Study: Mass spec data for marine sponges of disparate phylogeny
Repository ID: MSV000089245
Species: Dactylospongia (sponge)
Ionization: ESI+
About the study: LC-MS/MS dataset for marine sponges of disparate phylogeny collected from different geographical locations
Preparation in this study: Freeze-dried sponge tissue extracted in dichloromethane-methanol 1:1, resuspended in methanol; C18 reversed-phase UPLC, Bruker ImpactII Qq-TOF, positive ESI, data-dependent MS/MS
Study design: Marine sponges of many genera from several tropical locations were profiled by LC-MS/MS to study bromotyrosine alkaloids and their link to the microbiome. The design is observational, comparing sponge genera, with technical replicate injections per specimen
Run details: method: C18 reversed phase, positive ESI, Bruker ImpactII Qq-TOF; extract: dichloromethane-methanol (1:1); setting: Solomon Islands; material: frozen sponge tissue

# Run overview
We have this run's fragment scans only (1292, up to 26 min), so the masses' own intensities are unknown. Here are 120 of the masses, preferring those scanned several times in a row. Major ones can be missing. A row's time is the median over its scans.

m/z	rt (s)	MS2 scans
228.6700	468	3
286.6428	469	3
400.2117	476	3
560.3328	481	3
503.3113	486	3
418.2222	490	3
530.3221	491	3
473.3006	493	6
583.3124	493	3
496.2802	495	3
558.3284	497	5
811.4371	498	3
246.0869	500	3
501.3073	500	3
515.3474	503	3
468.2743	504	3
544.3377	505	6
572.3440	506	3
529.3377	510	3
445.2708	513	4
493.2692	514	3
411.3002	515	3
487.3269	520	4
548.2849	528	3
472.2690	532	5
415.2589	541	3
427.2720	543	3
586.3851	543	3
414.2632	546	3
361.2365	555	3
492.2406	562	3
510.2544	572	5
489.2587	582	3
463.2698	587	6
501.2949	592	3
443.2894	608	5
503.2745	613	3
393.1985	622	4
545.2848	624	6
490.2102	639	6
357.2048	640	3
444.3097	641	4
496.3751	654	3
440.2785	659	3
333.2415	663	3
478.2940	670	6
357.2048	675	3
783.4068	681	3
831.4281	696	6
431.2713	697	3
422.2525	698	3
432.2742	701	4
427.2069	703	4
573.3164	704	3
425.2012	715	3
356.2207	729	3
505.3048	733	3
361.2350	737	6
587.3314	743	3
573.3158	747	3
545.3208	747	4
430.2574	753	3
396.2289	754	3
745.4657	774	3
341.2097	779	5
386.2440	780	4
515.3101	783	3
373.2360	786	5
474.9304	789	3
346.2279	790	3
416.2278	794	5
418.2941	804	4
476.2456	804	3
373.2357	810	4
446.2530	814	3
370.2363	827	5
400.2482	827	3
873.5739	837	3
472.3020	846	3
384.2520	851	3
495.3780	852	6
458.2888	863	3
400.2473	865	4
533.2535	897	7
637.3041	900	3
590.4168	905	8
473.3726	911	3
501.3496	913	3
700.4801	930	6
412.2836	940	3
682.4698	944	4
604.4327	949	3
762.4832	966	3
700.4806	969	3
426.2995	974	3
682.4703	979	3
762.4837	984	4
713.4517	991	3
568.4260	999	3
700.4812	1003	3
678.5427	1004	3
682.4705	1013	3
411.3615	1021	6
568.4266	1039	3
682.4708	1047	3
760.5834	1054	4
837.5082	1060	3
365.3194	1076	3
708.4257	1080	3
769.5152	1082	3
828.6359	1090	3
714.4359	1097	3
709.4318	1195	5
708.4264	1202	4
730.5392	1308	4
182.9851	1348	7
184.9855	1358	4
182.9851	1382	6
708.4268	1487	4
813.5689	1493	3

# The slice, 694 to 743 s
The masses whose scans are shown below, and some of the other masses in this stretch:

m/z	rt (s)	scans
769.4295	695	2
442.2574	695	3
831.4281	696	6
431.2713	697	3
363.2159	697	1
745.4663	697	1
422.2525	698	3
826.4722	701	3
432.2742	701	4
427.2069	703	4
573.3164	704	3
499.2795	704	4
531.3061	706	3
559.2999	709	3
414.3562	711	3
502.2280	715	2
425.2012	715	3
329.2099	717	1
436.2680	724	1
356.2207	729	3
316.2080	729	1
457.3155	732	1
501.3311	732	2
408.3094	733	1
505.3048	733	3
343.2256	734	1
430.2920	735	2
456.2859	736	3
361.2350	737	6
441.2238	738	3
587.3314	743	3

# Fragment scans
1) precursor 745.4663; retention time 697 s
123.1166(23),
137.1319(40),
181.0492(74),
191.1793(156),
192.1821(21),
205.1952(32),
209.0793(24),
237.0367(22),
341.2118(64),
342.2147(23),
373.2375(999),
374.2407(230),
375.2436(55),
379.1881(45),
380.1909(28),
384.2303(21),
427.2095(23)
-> Composition C46H65O8+; not identified further.
Peaks:
  m/z 181.0492 C9H9O4+
  m/z 341.2118 C22H29O3+
  m/z 373.2375 C23H33O4+
  m/z 379.1881 C24H27O4+

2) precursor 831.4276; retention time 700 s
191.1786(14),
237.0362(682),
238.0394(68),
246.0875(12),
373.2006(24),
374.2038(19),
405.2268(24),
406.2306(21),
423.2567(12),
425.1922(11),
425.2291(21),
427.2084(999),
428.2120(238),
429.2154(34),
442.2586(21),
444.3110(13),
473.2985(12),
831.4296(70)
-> Composition C46H64NaO12+; not identified further.
Peaks:
  m/z 237.0362 C9H10NaO6+
  m/z 831.4296 C46H64NaO12+ (precursor)

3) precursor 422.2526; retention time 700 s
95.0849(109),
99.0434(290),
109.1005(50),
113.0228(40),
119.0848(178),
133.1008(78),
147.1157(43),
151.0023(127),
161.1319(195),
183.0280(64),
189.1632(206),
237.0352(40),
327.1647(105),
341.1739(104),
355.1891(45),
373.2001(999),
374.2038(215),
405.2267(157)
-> C23H36NO6+; most likely C23H32O6 as [M+NH4]+. No structure assigned.
Peaks:
  m/z 95.0849 C7H11+
  m/z 99.0434 C5H7O2+
  m/z 109.1005 C8H13+
  m/z 113.0228 C5H5O3+
  m/z 119.0848 C9H11+
  m/z 133.1008 C10H13+
  m/z 147.1157 C11H15+
  m/z 161.1319 C12H17+
  m/z 183.0280 C8H7O5+
  m/z 189.1632 C14H21+
  m/z 341.1739 C21H25O4+
  m/z 355.1891 C22H27O4+
  m/z 373.2001 C22H29O5+
  m/z 405.2267 C23H33O6+ loss of NH3

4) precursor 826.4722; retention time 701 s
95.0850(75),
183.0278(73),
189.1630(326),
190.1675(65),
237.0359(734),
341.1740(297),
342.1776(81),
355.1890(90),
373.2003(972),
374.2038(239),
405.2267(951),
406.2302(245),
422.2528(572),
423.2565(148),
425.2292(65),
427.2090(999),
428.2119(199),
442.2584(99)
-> Elutes with scan 3, and together they fit one molecule, C23H32O6, as [M+NH4]+ there and [2M+NH4]+ here. The ion is then C46H68NO12+.
Peaks:
  m/z 95.0850 C7H11+
  m/z 183.0278 C8H7O5+
  m/z 189.1630 C14H21+
  m/z 341.1740 C21H25O4+
  m/z 355.1890 C22H27O4+
  m/z 373.2003 C22H29O5+
  m/z 405.2267 C23H33O6+
  m/z 422.2528 C23H36NO6+
  m/z 427.2090 C25H31O6+
  m/z 442.2584 C26H36NO5+

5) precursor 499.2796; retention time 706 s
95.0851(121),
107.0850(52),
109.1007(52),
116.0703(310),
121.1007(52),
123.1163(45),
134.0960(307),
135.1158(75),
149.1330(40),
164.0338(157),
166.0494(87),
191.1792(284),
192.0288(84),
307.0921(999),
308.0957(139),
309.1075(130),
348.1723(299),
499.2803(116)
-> Low-mass fragments fit 134.0960 C9H12N+, 116.0703 C5H10NO2+, 109.1007 C8H13+, 107.0850 C8H11+, 95.0851 C7H11+. Tentative formulas, best first: C28H39N2O6+, score 0.31. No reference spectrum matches.

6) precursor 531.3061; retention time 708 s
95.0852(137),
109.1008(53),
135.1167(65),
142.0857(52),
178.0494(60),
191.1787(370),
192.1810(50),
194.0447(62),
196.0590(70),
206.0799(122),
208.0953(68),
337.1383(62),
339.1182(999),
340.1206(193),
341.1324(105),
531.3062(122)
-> Low-mass fragments fit 109.1008 C8H13+, 95.0852 C7H11+. No formula scored well. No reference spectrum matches.

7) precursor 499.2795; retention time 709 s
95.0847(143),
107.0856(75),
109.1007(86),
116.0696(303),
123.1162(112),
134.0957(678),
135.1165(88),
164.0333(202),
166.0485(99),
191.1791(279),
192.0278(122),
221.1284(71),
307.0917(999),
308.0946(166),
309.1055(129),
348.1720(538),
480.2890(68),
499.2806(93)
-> Low-mass fragments fit 116.0696 C5H10NO2+, 109.1007 C8H13+, 107.0856 C8H11+. Tentative formulas, best first: C28H39N2O6+, score 0.18. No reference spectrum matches.

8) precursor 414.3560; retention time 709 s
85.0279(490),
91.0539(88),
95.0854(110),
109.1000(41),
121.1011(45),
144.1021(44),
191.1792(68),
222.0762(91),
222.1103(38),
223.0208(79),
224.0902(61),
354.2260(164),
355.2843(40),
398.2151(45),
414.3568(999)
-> [M+H]+ of CAR 17:0, C24H47NO4 (rule-based lipid annotation).
Peaks:
  m/z 85.0279 C4H5O2+
  m/z 91.0539 C7H7+
  m/z 95.0854 C7H11+
  m/z 109.1000 C8H13+
  m/z 144.1021 C7H14NO2+
  m/z 355.2843 C21H39O4+ loss of C3H9N
  m/z 414.3568 C24H48NO4+ (precursor)

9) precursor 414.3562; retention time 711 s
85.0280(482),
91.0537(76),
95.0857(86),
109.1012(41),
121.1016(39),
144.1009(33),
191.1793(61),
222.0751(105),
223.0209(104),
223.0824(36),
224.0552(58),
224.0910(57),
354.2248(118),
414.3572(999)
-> Composition C24H48NO4+; not identified further. A better scan would help confirm this.
Peaks:
  m/z 85.0280 C4H5O2+
  m/z 91.0537 C7H7+
  m/z 95.0857 C7H11+
  m/z 109.1012 C8H13+
  m/z 144.1009 C7H14NO2+
  m/z 414.3572 C24H48NO4+ (precursor)

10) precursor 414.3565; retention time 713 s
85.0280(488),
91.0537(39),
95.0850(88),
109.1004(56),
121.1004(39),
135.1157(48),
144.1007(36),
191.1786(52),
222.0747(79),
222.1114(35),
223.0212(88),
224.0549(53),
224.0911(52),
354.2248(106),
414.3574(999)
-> Composition C24H48NO4+; not identified further. Likely class: Fatty Acyls. A better scan would help confirm this.
Peaks:
  m/z 85.0280 C4H5O2+
  m/z 91.0537 C7H7+
  m/z 95.0850 C7H11+
  m/z 109.1004 C8H13+
  m/z 144.1007 C7H14NO2+
  m/z 414.3574 C24H48NO4+ (precursor)

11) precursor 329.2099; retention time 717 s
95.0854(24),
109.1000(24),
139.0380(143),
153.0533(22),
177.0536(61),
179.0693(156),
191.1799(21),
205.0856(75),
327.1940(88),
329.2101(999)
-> Composition C21H29O3+; not identified further.
Peaks:
  m/z 95.0854 C7H11+
  m/z 109.1000 C8H13+
  m/z 139.0380 C7H7O3+
  m/z 153.0533 C8H9O3+
  m/z 177.0536 C10H9O3+
  m/z 179.0693 C10H11O3+
  m/z 205.0856 C12H13O3+
  m/z 329.2101 C21H29O3+ (precursor)

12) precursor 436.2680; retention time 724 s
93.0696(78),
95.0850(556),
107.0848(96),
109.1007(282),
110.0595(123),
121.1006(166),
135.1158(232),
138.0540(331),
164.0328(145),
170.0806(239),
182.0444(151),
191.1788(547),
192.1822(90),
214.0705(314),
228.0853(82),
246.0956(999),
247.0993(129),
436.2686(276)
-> Tentative composition C24H38NO6+.
Peaks:
  m/z 93.0696 C7H9+
  m/z 95.0850 C7H11+
  m/z 107.0848 C8H11+
  m/z 109.1007 C8H13+
  m/z 110.0595 C6H8NO+
  m/z 138.0540 C7H8NO2+
  m/z 164.0328 C8H6NO3+
  m/z 170.0806 C8H12NO3+
  m/z 182.0444 C8H8NO4+
  m/z 214.0705 C9H12NO5+
  m/z 228.0853 C10H14NO5+
  m/z 246.0956 C10H16NO6+
  m/z 436.2686 C24H38NO6+ (precursor)

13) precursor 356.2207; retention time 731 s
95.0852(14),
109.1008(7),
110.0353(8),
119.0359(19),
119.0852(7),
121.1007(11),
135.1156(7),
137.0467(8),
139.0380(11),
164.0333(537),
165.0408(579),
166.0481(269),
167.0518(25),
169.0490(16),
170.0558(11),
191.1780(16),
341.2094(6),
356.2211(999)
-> Composition C22H30NO3+; not identified further. Likely class: Benzoxazoles.
Peaks:
  m/z 164.0333 C8H6NO3+
  m/z 356.2211 C22H30NO3+ (precursor)

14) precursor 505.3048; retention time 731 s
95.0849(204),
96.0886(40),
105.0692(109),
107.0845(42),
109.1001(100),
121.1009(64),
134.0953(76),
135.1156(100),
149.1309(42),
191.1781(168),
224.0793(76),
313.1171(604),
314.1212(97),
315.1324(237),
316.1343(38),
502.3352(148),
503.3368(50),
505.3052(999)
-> Tentative composition C31H41N2O4+.
Peaks:
  m/z 95.0849 C7H11+
  m/z 105.0692 C8H9+
  m/z 107.0845 C8H11+
  m/z 109.1001 C8H13+
  m/z 134.0953 C9H12N+
  m/z 313.1171 C17H17N2O4+
  m/z 315.1324 C17H19N2O4+
  m/z 505.3052 C31H41N2O4+ (precursor)

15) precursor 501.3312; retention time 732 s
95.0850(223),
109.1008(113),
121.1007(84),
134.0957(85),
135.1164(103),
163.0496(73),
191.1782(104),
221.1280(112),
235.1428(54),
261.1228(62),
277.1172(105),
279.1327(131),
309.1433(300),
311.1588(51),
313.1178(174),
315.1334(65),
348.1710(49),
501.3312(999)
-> Low-mass fragments fit 109.1008 C8H13+. No formula scored well. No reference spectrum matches.

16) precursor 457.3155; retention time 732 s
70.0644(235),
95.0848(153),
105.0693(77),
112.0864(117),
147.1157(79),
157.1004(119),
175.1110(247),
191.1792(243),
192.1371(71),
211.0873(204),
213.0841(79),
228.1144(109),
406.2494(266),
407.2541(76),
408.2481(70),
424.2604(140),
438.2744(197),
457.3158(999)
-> Low-mass fragments fit 70.0644 C4H8N+. Commonly read as 70.0644 (proline immonium), though other structures fit. No formula scored well. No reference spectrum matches.

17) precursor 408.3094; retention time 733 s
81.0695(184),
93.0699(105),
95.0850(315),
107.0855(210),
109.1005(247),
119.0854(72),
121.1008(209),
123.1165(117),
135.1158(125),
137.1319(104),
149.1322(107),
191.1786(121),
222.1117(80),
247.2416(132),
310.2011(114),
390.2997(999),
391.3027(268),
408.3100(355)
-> C24H42NO4+; most likely C24H41NO4 as [M+H]+. No structure assigned.
Peaks:
  m/z 81.0695 C6H9+
  m/z 93.0699 C7H9+
  m/z 95.0850 C7H11+
  m/z 107.0855 C8H11+
  m/z 109.1005 C8H13+
  m/z 119.0854 C9H11+
  m/z 123.1165 C9H15+
  m/z 137.1319 C10H17+
  m/z 149.1322 C11H17+
  m/z 222.1117 C12H16NO3+
  m/z 247.2416 C18H31+
  m/z 310.2011 C17H28NO4+ loss of C7H14
  m/z 390.2997 C24H40NO3+ loss of H2O
  m/z 408.3100 C24H42NO4+ (precursor)

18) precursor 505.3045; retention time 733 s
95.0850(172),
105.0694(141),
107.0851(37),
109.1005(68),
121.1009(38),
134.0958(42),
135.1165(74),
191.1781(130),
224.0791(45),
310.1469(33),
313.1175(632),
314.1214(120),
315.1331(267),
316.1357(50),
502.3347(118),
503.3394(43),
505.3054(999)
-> Tentative composition C31H41N2O4+.
Peaks:
  m/z 95.0850 C7H11+
  m/z 105.0694 C8H9+
  m/z 107.0851 C8H11+
  m/z 109.1005 C8H13+
  m/z 134.0958 C9H12N+
  m/z 313.1175 C17H17N2O4+
  m/z 315.1331 C17H19N2O4+
  m/z 505.3054 C31H41N2O4+ (precursor)

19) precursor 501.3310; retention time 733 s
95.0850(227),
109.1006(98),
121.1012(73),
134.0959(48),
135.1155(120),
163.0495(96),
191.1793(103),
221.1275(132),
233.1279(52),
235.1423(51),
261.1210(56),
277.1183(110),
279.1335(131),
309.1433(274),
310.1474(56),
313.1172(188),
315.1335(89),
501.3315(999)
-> Low-mass fragments fit 134.0959 C9H12N+, 95.0850 C7H11+. Tentative formulas, best first: C29H45N2O5+, score 0.35. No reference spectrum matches.

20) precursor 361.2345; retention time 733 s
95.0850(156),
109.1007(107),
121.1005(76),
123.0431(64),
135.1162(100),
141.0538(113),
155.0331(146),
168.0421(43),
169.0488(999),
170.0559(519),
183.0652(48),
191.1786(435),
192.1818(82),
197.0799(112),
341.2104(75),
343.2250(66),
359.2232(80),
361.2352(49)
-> C22H33O4+; most likely C22H32O4 as [M+H]+. No structure assigned.
Peaks:
  m/z 95.0850 C7H11+
  m/z 109.1007 C8H13+
  m/z 123.0431 C7H7O2+
  m/z 141.0538 C7H9O3+
  m/z 155.0331 C7H7O4+
  m/z 169.0488 C8H9O4+
  m/z 183.0652 C9H11O4+
  m/z 197.0799 C10H13O4+
  m/z 343.2250 C22H31O3+ loss of H2O
  m/z 361.2352 C22H33O4+ (precursor)

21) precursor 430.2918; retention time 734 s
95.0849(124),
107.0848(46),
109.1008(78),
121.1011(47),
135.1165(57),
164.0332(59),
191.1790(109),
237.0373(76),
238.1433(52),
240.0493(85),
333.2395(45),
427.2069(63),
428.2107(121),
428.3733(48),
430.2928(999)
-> Elutes with scan 17, and the two masses fit one molecule, C24H41NO4, as [M+H]+ there and [M+Na]+ here. So this ion is probably C24H41NNaO4+.
Peaks:
  m/z 95.0849 C7H11+
  m/z 107.0848 C8H11+
  m/z 109.1008 C8H13+
  m/z 164.0332 C8H6NO3+
  m/z 238.1433 C13H20NO3+
  m/z 430.2928 C24H41NNaO4+ (precursor)

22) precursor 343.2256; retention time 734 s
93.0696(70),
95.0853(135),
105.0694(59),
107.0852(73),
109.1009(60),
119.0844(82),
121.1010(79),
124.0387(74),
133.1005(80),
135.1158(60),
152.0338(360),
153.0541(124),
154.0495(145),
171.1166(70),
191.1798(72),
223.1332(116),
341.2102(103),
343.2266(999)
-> Appears at about the same time as scan 20, and the two masses fit one molecule, C22H32O4, as [M+H]+ there and [M+H-H2O]+ here. The ion is then C22H31O3+.
Candidates for C22H30O3 [M+H]+, with the chance of each:
  9,10-Deoxytridachione, CCC=C(C)C1C(C)=CC(C)=CC1(C)c1oc(OC)c(C)c(=O)c1C: 0.19
  CCC1C2(C)C=C(C)C=C(C)C2C1(C)c1oc(OC)c(C)c(=O)c1C: 0.04
  CCC=C(C)C=C(C)C=C(C)C=C(C)c1oc(OC)c(C)c(=O)c1C: 0.03
  other: 0.74
Peaks:
  m/z 93.0696 C7H9+
  m/z 95.0853 C7H11+
  m/z 105.0694 C8H9+
  m/z 107.0852 C8H11+
  m/z 109.1009 C8H13+
  m/z 119.0844 C9H11+
  m/z 133.1005 C10H13+
  m/z 153.0541 C8H9O3+
  m/z 171.1166 C13H15+
  m/z 223.1332 C13H19O3+
  m/z 343.2266 C22H31O3+ (precursor)

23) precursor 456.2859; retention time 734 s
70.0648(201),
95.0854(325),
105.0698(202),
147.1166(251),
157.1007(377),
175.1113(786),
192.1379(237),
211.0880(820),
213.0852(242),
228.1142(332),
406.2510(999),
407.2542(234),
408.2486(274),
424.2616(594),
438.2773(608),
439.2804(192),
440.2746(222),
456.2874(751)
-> Tentative composition C25H43ClNO4+.
Peaks:
  m/z 70.0648 C4H8N+
  m/z 95.0854 C7H11+
  m/z 105.0698 C8H9+
  m/z 147.1166 C11H15+
  m/z 157.1007 C12H13+
  m/z 175.1113 C12H15O+
  m/z 192.1379 C12H18NO+
  m/z 211.0880 C12H16ClO+
  m/z 228.1142 C12H19ClNO+
  m/z 406.2510 C24H37ClNO2+
  m/z 424.2616 C24H39ClNO3+ loss of CH4O
  m/z 438.2773 C25H41ClNO3+ loss of H2O
  m/z 456.2874 C25H43ClNO4+ (precursor)

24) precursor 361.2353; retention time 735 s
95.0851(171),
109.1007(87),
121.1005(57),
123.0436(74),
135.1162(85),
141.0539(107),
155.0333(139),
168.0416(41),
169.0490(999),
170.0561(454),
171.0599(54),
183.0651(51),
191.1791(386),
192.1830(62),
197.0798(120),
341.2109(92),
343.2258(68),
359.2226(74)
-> C22H33O4+; most likely C22H32O4 as [M+H]+. No structure assigned.
Peaks:
  m/z 95.0851 C7H11+
  m/z 109.1007 C8H13+
  m/z 123.0436 C7H7O2+
  m/z 141.0539 C7H9O3+
  m/z 155.0333 C7H7O4+
  m/z 169.0490 C8H9O4+
  m/z 183.0651 C9H11O4+
  m/z 197.0798 C10H13O4+
  m/z 343.2258 C22H31O3+ loss of H2O

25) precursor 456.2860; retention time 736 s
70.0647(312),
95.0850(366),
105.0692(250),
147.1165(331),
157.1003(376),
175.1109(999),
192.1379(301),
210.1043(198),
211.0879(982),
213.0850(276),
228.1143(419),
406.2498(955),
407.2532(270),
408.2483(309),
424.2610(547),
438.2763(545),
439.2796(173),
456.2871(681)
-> Tentative composition C25H43ClNO4+.
Peaks:
  m/z 70.0647 C4H8N+
  m/z 95.0850 C7H11+
  m/z 105.0692 C8H9+
  m/z 147.1165 C11H15+
  m/z 157.1003 C12H13+
  m/z 175.1109 C12H15O+
  m/z 192.1379 C12H18NO+
  m/z 210.1043 C12H17ClN+
  m/z 211.0879 C12H16ClO+
  m/z 228.1143 C12H19ClNO+
  m/z 406.2498 C24H37ClNO2+
  m/z 424.2610 C24H39ClNO3+ loss of CH4O
  m/z 438.2763 C25H41ClNO3+ loss of H2O
  m/z 456.2871 C25H43ClNO4+ (precursor)

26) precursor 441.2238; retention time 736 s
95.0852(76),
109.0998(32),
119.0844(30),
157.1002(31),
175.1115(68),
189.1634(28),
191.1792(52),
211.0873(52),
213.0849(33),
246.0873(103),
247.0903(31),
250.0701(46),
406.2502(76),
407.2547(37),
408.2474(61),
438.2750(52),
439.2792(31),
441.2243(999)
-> Low-mass fragments fit 95.0852 C7H11+. No formula scored well. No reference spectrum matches.

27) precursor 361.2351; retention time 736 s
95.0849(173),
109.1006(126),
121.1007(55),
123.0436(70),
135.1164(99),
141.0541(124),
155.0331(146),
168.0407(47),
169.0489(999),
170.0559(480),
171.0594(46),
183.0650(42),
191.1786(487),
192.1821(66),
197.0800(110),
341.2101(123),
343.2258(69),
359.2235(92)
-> C22H33O4+; most likely C22H32O4 as [M+H]+. No structure assigned.
Peaks:
  m/z 95.0849 C7H11+
  m/z 109.1006 C8H13+
  m/z 123.0436 C7H7O2+
  m/z 141.0541 C7H9O3+
  m/z 155.0331 C7H7O4+
  m/z 169.0489 C8H9O4+
  m/z 183.0650 C9H11O4+
  m/z 197.0800 C10H13O4+
  m/z 343.2258 C22H31O3+ loss of H2O

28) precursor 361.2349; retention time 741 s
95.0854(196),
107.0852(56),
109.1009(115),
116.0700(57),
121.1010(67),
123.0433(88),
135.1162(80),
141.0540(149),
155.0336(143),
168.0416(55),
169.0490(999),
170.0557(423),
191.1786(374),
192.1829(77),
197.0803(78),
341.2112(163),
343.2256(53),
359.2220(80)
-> C22H33O4+; most likely C22H32O4 as [M+H]+. No structure assigned.
Peaks:
  m/z 95.0854 C7H11+
  m/z 107.0852 C8H11+
  m/z 109.1009 C8H13+
  m/z 123.0433 C7H7O2+
  m/z 141.0540 C7H9O3+
  m/z 155.0336 C7H7O4+
  m/z 169.0490 C8H9O4+
  m/z 197.0803 C10H13O4+
  m/z 343.2256 C22H31O3+ loss of H2O

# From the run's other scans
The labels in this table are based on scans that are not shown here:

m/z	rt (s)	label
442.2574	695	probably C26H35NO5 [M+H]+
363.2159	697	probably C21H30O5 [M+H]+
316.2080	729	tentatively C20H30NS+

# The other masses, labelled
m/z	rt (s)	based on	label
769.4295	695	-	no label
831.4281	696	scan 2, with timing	probably [2M+Na]+ of the molecule that gives 422.2525 (C23H32O6)
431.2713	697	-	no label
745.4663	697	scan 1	C46H65O8+
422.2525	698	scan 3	probably C23H32O6 [M+NH4]+
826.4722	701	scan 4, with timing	probably [2M+NH4]+ of the molecule that gives 422.2525 (C23H32O6)
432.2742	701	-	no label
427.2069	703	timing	probably [M+Na]+ of the molecule that gives 422.2525 (C23H32O6)
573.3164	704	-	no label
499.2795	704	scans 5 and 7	no label
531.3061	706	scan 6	no label
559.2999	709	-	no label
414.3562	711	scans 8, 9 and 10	CAR 17:0, C24H47NO4 [M+H]+
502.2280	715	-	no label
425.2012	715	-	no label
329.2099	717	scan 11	C21H29O3+
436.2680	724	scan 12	tentatively C24H38NO6+
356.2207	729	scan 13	C22H30NO3+
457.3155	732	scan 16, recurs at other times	no label (perhaps background, or a peak's tail)
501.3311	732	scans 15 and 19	no label
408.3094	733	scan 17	probably C24H41NO4 [M+H]+
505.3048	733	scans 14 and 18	tentatively C31H41N2O4+
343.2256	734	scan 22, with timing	probably [M+H-H2O]+ of the molecule that gives 361.2350 (C22H32O4)
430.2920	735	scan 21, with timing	probably [M+Na]+ of the molecule that gives 408.3094 (C24H41NO4)
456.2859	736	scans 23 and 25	tentatively C25H43ClNO4+
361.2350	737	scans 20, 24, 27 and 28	probably C22H32O4 [M+H]+
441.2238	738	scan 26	no label
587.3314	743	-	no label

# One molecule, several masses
- At 698 s, 4 masses probably come from one molecule, C23H32O6: 422.2525 [M+NH4]+, 427.2069 [M+Na]+, 831.4281 [2M+Na]+ and 826.4722 [2M+NH4]+.
- At 733 s, 2 masses probably come from one molecule, C24H41NO4: 408.3094 [M+H]+ and 430.2920 [M+Na]+.
- At 737 s, 2 masses probably come from one molecule, C22H32O4: 361.2350 [M+H]+ and 343.2256 [M+H-H2O]+.